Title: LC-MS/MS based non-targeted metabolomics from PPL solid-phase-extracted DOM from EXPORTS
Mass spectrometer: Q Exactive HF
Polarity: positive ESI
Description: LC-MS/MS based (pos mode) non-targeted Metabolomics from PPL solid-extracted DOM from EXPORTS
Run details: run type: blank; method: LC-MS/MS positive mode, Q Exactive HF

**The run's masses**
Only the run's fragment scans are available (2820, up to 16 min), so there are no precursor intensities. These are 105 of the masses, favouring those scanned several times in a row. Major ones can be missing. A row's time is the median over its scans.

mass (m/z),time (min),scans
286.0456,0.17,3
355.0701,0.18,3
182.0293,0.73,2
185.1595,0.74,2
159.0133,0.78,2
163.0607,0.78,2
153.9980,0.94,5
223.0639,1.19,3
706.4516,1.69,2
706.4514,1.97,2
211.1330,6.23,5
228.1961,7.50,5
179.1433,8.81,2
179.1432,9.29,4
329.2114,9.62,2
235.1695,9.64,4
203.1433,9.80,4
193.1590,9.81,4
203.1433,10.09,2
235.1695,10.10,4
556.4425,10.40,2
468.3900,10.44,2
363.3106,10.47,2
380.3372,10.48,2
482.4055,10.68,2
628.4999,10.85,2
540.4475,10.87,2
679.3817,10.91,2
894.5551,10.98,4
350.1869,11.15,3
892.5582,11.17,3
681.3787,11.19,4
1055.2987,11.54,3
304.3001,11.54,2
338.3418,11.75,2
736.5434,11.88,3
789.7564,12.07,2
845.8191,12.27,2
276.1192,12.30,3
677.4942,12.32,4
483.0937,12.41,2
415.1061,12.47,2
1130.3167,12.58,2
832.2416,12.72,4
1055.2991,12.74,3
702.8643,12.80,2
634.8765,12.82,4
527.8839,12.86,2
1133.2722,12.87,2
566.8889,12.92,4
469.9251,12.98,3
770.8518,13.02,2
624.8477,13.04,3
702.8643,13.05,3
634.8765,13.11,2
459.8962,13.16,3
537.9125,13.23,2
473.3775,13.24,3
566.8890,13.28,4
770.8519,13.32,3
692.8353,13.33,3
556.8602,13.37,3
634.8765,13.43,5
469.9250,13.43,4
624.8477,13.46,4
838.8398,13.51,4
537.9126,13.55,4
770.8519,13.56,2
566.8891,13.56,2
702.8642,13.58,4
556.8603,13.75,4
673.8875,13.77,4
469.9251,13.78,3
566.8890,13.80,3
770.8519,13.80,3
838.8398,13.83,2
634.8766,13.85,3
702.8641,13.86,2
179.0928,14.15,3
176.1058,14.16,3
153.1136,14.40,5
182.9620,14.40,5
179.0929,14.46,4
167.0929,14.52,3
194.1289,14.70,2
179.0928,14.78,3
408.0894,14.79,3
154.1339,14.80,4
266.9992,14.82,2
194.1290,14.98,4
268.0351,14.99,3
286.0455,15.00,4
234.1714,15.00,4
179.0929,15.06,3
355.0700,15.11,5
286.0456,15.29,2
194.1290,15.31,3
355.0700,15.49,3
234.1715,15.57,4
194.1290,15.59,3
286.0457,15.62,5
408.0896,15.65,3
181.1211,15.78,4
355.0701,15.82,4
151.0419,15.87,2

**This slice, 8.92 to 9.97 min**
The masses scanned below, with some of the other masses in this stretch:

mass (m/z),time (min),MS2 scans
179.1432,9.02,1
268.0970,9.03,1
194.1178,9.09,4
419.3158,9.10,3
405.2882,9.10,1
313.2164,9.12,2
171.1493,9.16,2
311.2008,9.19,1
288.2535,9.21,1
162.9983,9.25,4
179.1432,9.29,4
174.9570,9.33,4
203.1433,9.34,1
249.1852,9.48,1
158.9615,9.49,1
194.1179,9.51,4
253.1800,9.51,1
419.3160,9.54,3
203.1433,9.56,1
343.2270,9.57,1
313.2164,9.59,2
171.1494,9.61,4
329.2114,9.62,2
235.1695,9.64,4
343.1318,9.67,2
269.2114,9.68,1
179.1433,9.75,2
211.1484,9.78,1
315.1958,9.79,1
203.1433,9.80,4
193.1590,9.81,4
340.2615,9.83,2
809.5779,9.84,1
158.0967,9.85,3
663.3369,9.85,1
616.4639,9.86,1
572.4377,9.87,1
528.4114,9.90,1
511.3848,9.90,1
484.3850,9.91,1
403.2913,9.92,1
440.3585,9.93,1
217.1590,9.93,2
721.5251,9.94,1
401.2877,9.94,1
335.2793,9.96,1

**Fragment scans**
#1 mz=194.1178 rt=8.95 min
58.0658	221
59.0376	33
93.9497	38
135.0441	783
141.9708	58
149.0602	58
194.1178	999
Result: [M]+ of C11H16NO2; best candidate, uncertain: (4-carboxyphenyl)methyl-trimethylazanium, C[N+](C)(C)Cc1ccc(C(=O)O)cc1.
Fragment ions: 194.1178 C11H16NO2+ (precursor) | 149.0602 C9H9O2+ (C2H7N lost) | 135.0441 C8H7O2+ (C3H9N lost) | 58.0658 C3H8N+
Candidates for C11H16NO2 [M]+, with the chance of each: (4-carboxyphenyl)methyl-trimethylazanium, C[N+](C)(C)Cc1ccc(C(=O)O)cc1: 0.56 | (3-carboxyphenyl)methyl-trimethylazanium, C[N+](C)(C)Cc1cccc(C(=O)O)c1: 0.06 | not listed: 0.38

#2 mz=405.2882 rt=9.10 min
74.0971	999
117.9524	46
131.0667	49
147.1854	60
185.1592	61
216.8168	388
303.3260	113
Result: Best ion formula, uncertain: C22H42KN2O2+. This ion alone may not settle the call.
Fragment ions: 74.0971 C4H12N+

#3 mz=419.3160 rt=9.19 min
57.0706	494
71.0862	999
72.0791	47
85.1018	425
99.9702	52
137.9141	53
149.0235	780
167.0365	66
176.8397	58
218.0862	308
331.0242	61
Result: C26H43O4+; most likely C26H42O4 as [M+H]+. No structure assigned. Likely class: Benzene and substituted derivatives.
Fragment ions: 149.0235 C8H5O3+ | 85.1018 C6H13+ | 71.0862 C5H11+ | 57.0706 C4H9+

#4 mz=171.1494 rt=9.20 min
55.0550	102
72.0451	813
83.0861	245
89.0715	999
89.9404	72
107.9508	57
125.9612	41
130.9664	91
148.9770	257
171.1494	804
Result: C9H19N2O+; most likely C9H18N2O as [M+H]+. No structure assigned.
Fragment ions: 171.1494 C9H19N2O+ (precursor) | 89.0715 C3H9N2O+ (C6H10 lost) | 83.0861 C6H11+ (C3H8N2O lost) | 72.0451 C3H6NO+ (C6H13N lost) | 55.0550 C4H7+
Candidates for C9H18N2O [M+H]+, with the chance of each: 3-Cyclohexyl-1,1-dimethylurea, CN(C)C(=O)NC1CCCCC1: 0.14 | not listed: 0.86

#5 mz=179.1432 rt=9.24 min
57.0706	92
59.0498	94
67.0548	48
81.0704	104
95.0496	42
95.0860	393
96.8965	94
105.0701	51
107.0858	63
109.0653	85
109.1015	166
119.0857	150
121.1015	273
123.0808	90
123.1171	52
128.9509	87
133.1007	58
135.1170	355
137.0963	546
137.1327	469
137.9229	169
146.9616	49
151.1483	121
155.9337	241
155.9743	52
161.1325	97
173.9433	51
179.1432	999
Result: C12H19O+; most likely C12H18O as [M+H]+. No structure assigned.
Fragment ions: 179.1432 C12H19O+ (precursor) | 161.1325 C12H17+ (H2O lost) | 151.1483 C11H19+ (CO lost) | 137.1327 C10H17+ (C2H2O lost) | 137.0963 C9H13O+ (C3H6 lost) | 135.1170 C10H15+ (C2H4O lost) | 123.1171 C9H15+ (C3H4O lost) | 123.0808 C8H11O+ (C4H8 lost) | 121.1015 C9H13+ (C3H6O lost) | 119.0857 C9H11+ (C3H8O lost) | 109.1015 C8H13+ (C4H6O lost) | 109.0653 C7H9O+ (C5H10 lost) | 107.0858 C8H11+ (C4H8O lost) | 105.0701 C8H9+ (C4H10O lost) | 95.0860 C7H11+ (C5H8O lost) | 95.0496 C6H7O+ (C6H12 lost) | 81.0704 C6H9+ (C6H10O lost) | 67.0548 C5H7+ | 59.0498 C3H7O+ | 57.0706 C4H9+

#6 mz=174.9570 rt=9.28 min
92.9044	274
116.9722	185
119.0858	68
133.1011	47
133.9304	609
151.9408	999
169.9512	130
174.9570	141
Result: Reads as inorganic or metal-containing ion.

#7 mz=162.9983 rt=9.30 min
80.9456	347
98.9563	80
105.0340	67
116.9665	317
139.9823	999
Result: Reads as inorganic or metal-containing ion.

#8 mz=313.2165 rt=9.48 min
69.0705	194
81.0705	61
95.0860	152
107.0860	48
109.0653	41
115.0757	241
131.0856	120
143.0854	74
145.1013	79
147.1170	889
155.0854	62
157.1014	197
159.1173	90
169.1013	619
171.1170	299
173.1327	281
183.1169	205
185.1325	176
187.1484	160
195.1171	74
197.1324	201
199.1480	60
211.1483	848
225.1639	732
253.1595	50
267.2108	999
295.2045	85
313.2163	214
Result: The ion is C21H29O2+. Likely class: Prenol lipids.
Fragment ions: 313.2163 C21H29O2+ (precursor) | 253.1595 C18H21O+ (C3H8O lost) | 225.1639 C17H21+ (C4H8O2 lost) | 211.1483 C16H19+ | 199.1480 C15H19+ | 197.1324 C15H17+ | 195.1171 C15H15+ | 187.1484 C14H19+ | 185.1325 C14H17+ | 183.1169 C14H15+ | 173.1327 C13H17+ | 171.1170 C13H15+ | 169.1013 C13H13+ | 159.1173 C12H15+ | 157.1014 C12H13+ | 155.0854 C12H11+ | 147.1170 C11H15+ | 145.1013 C11H13+ | 143.0854 C11H11+ | 131.0856 C10H11+ | 115.0757 C6H11O2+ | 109.0653 C7H9O+ | 107.0860 C8H11+ | 95.0860 C7H11+ | 81.0705 C6H9+ | 69.0705 C5H9+

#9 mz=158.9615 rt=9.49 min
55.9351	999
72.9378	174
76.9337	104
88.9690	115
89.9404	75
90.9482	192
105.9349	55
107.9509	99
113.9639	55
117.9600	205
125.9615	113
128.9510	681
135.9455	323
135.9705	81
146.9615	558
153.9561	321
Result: Reads as salt cluster ion.

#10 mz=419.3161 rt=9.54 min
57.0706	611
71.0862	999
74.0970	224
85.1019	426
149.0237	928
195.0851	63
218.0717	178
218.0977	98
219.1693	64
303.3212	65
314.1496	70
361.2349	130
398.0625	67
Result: C26H43O4+; most likely C26H42O4 as [M+H]+. No structure assigned. Likely class: Benzene and substituted derivatives.
Fragment ions: 149.0237 C8H5O3+ | 85.1019 C6H13+ | 71.0862 C5H11+ | 57.0706 C4H9+

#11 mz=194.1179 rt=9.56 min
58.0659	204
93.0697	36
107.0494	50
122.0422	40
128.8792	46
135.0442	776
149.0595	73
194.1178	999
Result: [M]+ of C11H16NO2; best candidate, uncertain: (4-carboxyphenyl)methyl-trimethylazanium, C[N+](C)(C)Cc1ccc(C(=O)O)cc1.
Fragment ions: 194.1178 C11H16NO2+ (precursor) | 149.0595 C9H9O2+ (C2H7N lost) | 135.0442 C8H7O2+ (C3H9N lost) | 107.0494 C7H7O+ (C4H9NO lost) | 93.0697 C7H9+ | 58.0659 C3H8N+
Candidates for C11H16NO2 [M]+, with the chance of each: (4-carboxyphenyl)methyl-trimethylazanium, C[N+](C)(C)Cc1ccc(C(=O)O)cc1: 0.57 | (3-carboxyphenyl)methyl-trimethylazanium, C[N+](C)(C)Cc1cccc(C(=O)O)c1: 0.06 | not listed: 0.37

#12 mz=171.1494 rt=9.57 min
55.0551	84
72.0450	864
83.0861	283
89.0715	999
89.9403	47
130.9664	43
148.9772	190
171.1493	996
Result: C9H19N2O+; most likely C9H18N2O as [M+H]+. No structure assigned.
Fragment ions: 171.1493 C9H19N2O+ (precursor) | 89.0715 C3H9N2O+ (C6H10 lost) | 83.0861 C6H11+ (C3H8N2O lost) | 72.0450 C3H6NO+ (C6H13N lost) | 55.0551 C4H7+
Candidates for C9H18N2O [M+H]+, with the chance of each: 3-Cyclohexyl-1,1-dimethylurea, CN(C)C(=O)NC1CCCCC1: 0.14 | not listed: 0.86

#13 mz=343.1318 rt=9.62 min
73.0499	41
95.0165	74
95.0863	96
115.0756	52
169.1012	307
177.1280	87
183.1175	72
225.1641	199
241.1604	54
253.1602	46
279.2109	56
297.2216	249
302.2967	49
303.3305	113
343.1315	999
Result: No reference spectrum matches. No formula scored well. Small ions: 115.0756 C6H11O2+, 95.0863 C7H11+.

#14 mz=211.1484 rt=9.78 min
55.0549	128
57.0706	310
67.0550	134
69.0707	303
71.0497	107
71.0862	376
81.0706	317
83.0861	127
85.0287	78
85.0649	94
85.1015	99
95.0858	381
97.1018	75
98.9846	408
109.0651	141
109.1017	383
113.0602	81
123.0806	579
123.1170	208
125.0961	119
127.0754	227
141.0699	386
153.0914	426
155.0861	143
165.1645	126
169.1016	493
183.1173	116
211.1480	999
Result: The ion is C16H19+. A better scan would help confirm this.
Fragment ions: 211.1480 C16H19+ (precursor) | 183.1173 C14H15+ (C2H4 lost) | 169.1016 C13H13+ (C3H6 lost) | 155.0861 C12H11+ (C4H8 lost) | 141.0699 C11H9+ (C5H10 lost) | 123.1170 C9H15+ (C7H4 lost) | 109.1017 C8H13+ | 97.1018 C7H13+ | 95.0858 C7H11+ | 85.1015 C6H13+ | 83.0861 C6H11+ | 81.0706 C6H9+ | 71.0862 C5H11+ | 69.0707 C5H9+ | 67.0550 C5H7+ | 57.0706 C4H9+ | 55.0549 C4H7+

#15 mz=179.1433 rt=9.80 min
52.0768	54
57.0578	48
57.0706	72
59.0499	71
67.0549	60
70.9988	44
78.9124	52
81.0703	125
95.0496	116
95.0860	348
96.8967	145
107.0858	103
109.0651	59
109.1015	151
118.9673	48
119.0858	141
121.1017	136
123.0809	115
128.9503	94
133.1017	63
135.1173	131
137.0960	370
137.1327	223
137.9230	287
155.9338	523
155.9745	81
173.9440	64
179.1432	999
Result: C12H19O+; most likely C12H18O as [M+H]+. No structure assigned.
Fragment ions: 179.1432 C12H19O+ (precursor) | 137.1327 C10H17+ (C2H2O lost) | 137.0960 C9H13O+ (C3H6 lost) | 135.1173 C10H15+ (C2H4O lost) | 133.1017 C10H13+ (C2H6O lost) | 123.0809 C8H11O+ (C4H8 lost) | 121.1017 C9H13+ (C3H6O lost) | 119.0858 C9H11+ (C3H8O lost) | 109.1015 C8H13+ (C4H6O lost) | 109.0651 C7H9O+ (C5H10 lost) | 107.0858 C8H11+ (C4H8O lost) | 95.0860 C7H11+ (C5H8O lost) | 95.0496 C6H7O+ (C6H12 lost) | 81.0703 C6H9+ (C6H10O lost) | 67.0549 C5H7+ | 59.0499 C3H7O+ | 57.0706 C4H9+

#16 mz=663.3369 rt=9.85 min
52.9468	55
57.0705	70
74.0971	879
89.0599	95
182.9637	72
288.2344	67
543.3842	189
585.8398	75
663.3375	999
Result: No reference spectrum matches. No formula scored well. Small ions: 89.0599 C4H9O2+, 74.0971 C4H12N+, 57.0705 C4H9+.

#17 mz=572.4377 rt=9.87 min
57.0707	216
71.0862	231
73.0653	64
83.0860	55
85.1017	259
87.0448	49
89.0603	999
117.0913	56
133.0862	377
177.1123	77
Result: Tentatively CCCCCCCCCCOCCOCCOCCOCCOCCOCCOCCOCCOCCO or a related isomer (C28H58O10, [M+NH4]+). Likely class: Organooxygen compounds.
Fragment ions: 177.1123 C8H17O4+ | 133.0862 C6H13O3+ | 117.0913 C6H13O2+ | 89.0603 C4H9O2+ | 87.0448 C4H7O2+ | 85.1017 C6H13+ | 83.0860 C6H11+ | 73.0653 C4H9O+ | 71.0862 C5H11+ | 57.0707 C4H9+

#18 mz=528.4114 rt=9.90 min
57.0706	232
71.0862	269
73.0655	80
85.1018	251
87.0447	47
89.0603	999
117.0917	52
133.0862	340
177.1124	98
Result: [M+NH4]+ of C26H54O9; probably CCCCCCCCCCOCCOCCOCCOCCOCCOCCOCCOCCO or a near isomer.
Fragment ions: 177.1124 C8H17O4+ | 133.0862 C6H13O3+ | 117.0917 C6H13O2+ | 89.0603 C4H9O2+ | 87.0447 C4H7O2+ | 85.1018 C6H13+ | 73.0655 C4H9O+ | 71.0862 C5H11+ | 57.0706 C4H9+

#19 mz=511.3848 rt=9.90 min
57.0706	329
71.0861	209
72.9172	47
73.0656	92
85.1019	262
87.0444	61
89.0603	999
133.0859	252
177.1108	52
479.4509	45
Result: Appears at about the same time as scan 18, and the two masses fit one molecule, C26H54O9, as [M+NH4]+ there and [M+H]+ here. Tentatively CCCCCCCCCCOCCOCCOCCOCCOCCOCCOCCOCCO or a related isomer (C26H54O9, [M+H]+). Likely class: Organooxygen compounds.
Fragment ions: 133.0859 C6H13O3+ | 89.0603 C4H9O2+ | 87.0444 C4H7O2+ | 85.1019 C6H13+ | 73.0656 C4H9O+ | 71.0861 C5H11+ | 57.0706 C4H9+

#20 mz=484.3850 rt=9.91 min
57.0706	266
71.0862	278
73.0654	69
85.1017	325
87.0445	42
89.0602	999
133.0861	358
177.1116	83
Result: Tentatively CCCCCCCCCCOCCOCCOCCOCCOCCOCCOCCO or a related isomer (C24H50O8, [M+NH4]+). Likely class: Organooxygen compounds.
Fragment ions: 133.0861 C6H13O3+ | 89.0602 C4H9O2+ | 87.0445 C4H7O2+ | 85.1017 C6H13+ | 73.0654 C4H9O+ | 71.0862 C5H11+ | 57.0706 C4H9+

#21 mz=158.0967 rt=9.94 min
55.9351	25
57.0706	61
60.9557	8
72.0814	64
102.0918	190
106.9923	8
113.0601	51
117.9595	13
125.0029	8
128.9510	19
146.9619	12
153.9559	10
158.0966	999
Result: Best ion formula, uncertain: C11H12N+. Possibly formed in the source.

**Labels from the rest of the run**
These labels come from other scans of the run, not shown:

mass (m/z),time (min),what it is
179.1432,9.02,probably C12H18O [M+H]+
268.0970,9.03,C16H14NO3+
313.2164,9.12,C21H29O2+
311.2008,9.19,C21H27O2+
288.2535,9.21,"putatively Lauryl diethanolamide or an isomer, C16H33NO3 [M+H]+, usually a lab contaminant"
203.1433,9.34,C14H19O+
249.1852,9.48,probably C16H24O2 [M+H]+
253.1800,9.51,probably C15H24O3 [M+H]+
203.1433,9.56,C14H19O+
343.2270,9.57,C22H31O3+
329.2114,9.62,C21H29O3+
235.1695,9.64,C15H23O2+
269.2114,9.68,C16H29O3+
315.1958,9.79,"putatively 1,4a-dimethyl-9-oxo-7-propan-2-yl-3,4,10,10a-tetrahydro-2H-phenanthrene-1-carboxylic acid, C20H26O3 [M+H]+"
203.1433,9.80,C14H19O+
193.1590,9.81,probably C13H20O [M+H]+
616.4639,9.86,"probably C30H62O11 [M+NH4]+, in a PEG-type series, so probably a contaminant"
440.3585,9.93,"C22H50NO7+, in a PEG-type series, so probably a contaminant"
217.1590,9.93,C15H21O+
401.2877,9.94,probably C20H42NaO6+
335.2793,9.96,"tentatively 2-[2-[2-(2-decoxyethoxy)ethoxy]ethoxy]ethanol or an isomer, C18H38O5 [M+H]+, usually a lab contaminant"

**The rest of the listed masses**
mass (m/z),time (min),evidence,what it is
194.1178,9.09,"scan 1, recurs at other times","tentatively (4-carboxyphenyl)methyl-trimethylazanium, C11H16NO2 [M]+, usually a lab contaminant (perhaps background, or a peak's tail)"
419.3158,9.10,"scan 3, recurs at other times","probably C26H42O4 [M+H]+ (perhaps background, or a peak's tail)"
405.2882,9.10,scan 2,tentatively C22H42KN2O2+
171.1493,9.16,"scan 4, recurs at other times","probably C9H18N2O [M+H]+ (perhaps background, or a peak's tail)"
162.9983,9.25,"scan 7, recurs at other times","probably an inorganic or metal-containing ion (perhaps background, or a peak's tail)"
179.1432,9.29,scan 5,probably C12H18O [M+H]+
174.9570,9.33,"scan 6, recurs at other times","probably an inorganic or metal-containing ion (perhaps background, or a peak's tail)"
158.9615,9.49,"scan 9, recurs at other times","probably a salt cluster ion (perhaps background, or a peak's tail)"
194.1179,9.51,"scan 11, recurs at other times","tentatively (4-carboxyphenyl)methyl-trimethylazanium, C11H16NO2 [M]+, usually a lab contaminant (perhaps background, or a peak's tail)"
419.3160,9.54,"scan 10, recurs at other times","probably C26H42O4 [M+H]+ (perhaps background, or a peak's tail)"
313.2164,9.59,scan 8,C21H29O2+
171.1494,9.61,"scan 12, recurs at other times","probably C9H18N2O [M+H]+ (perhaps background, or a peak's tail)"
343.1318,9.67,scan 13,unknown
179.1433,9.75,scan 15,probably C12H18O [M+H]+
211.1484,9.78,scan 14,probably C16H19+
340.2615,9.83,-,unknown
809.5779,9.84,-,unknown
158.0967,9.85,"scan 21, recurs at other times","tentatively C11H12N+ (perhaps background, or a peak's tail)"
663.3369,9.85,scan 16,unknown
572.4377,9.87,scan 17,"tentatively CCCCCCCCCCOCCOCCOCCOCCOCCOCCOCCOCCOCCO or an isomer, C28H58O10 [M+NH4]+, usually a lab contaminant"
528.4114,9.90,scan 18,"likely CCCCCCCCCCOCCOCCOCCOCCOCCOCCOCCOCCO or an isomer, C26H54O9 [M+NH4]+, usually a lab contaminant"
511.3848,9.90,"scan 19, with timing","probably [M+H]+ of the molecule that gives 528.4114 (likely CCCCCCCCCCOCCOCCOCCOCCOCCOCCOCCOCCO or an isomer), usually a lab contaminant"
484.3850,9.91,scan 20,"tentatively CCCCCCCCCCOCCOCCOCCOCCOCCOCCOCCO or an isomer, C24H50O8 [M+NH4]+, usually a lab contaminant"
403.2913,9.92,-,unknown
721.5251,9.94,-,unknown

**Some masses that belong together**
- At 9.90 min, 2 masses probably come from one molecule, likely CCCCCCCCCCOCCOCCOCCOCCOCCOCCOCCOCCO or an isomer (C26H54O9), usually a lab contaminant: 528.4114 [M+NH4]+ and 511.3848 [M+H]+.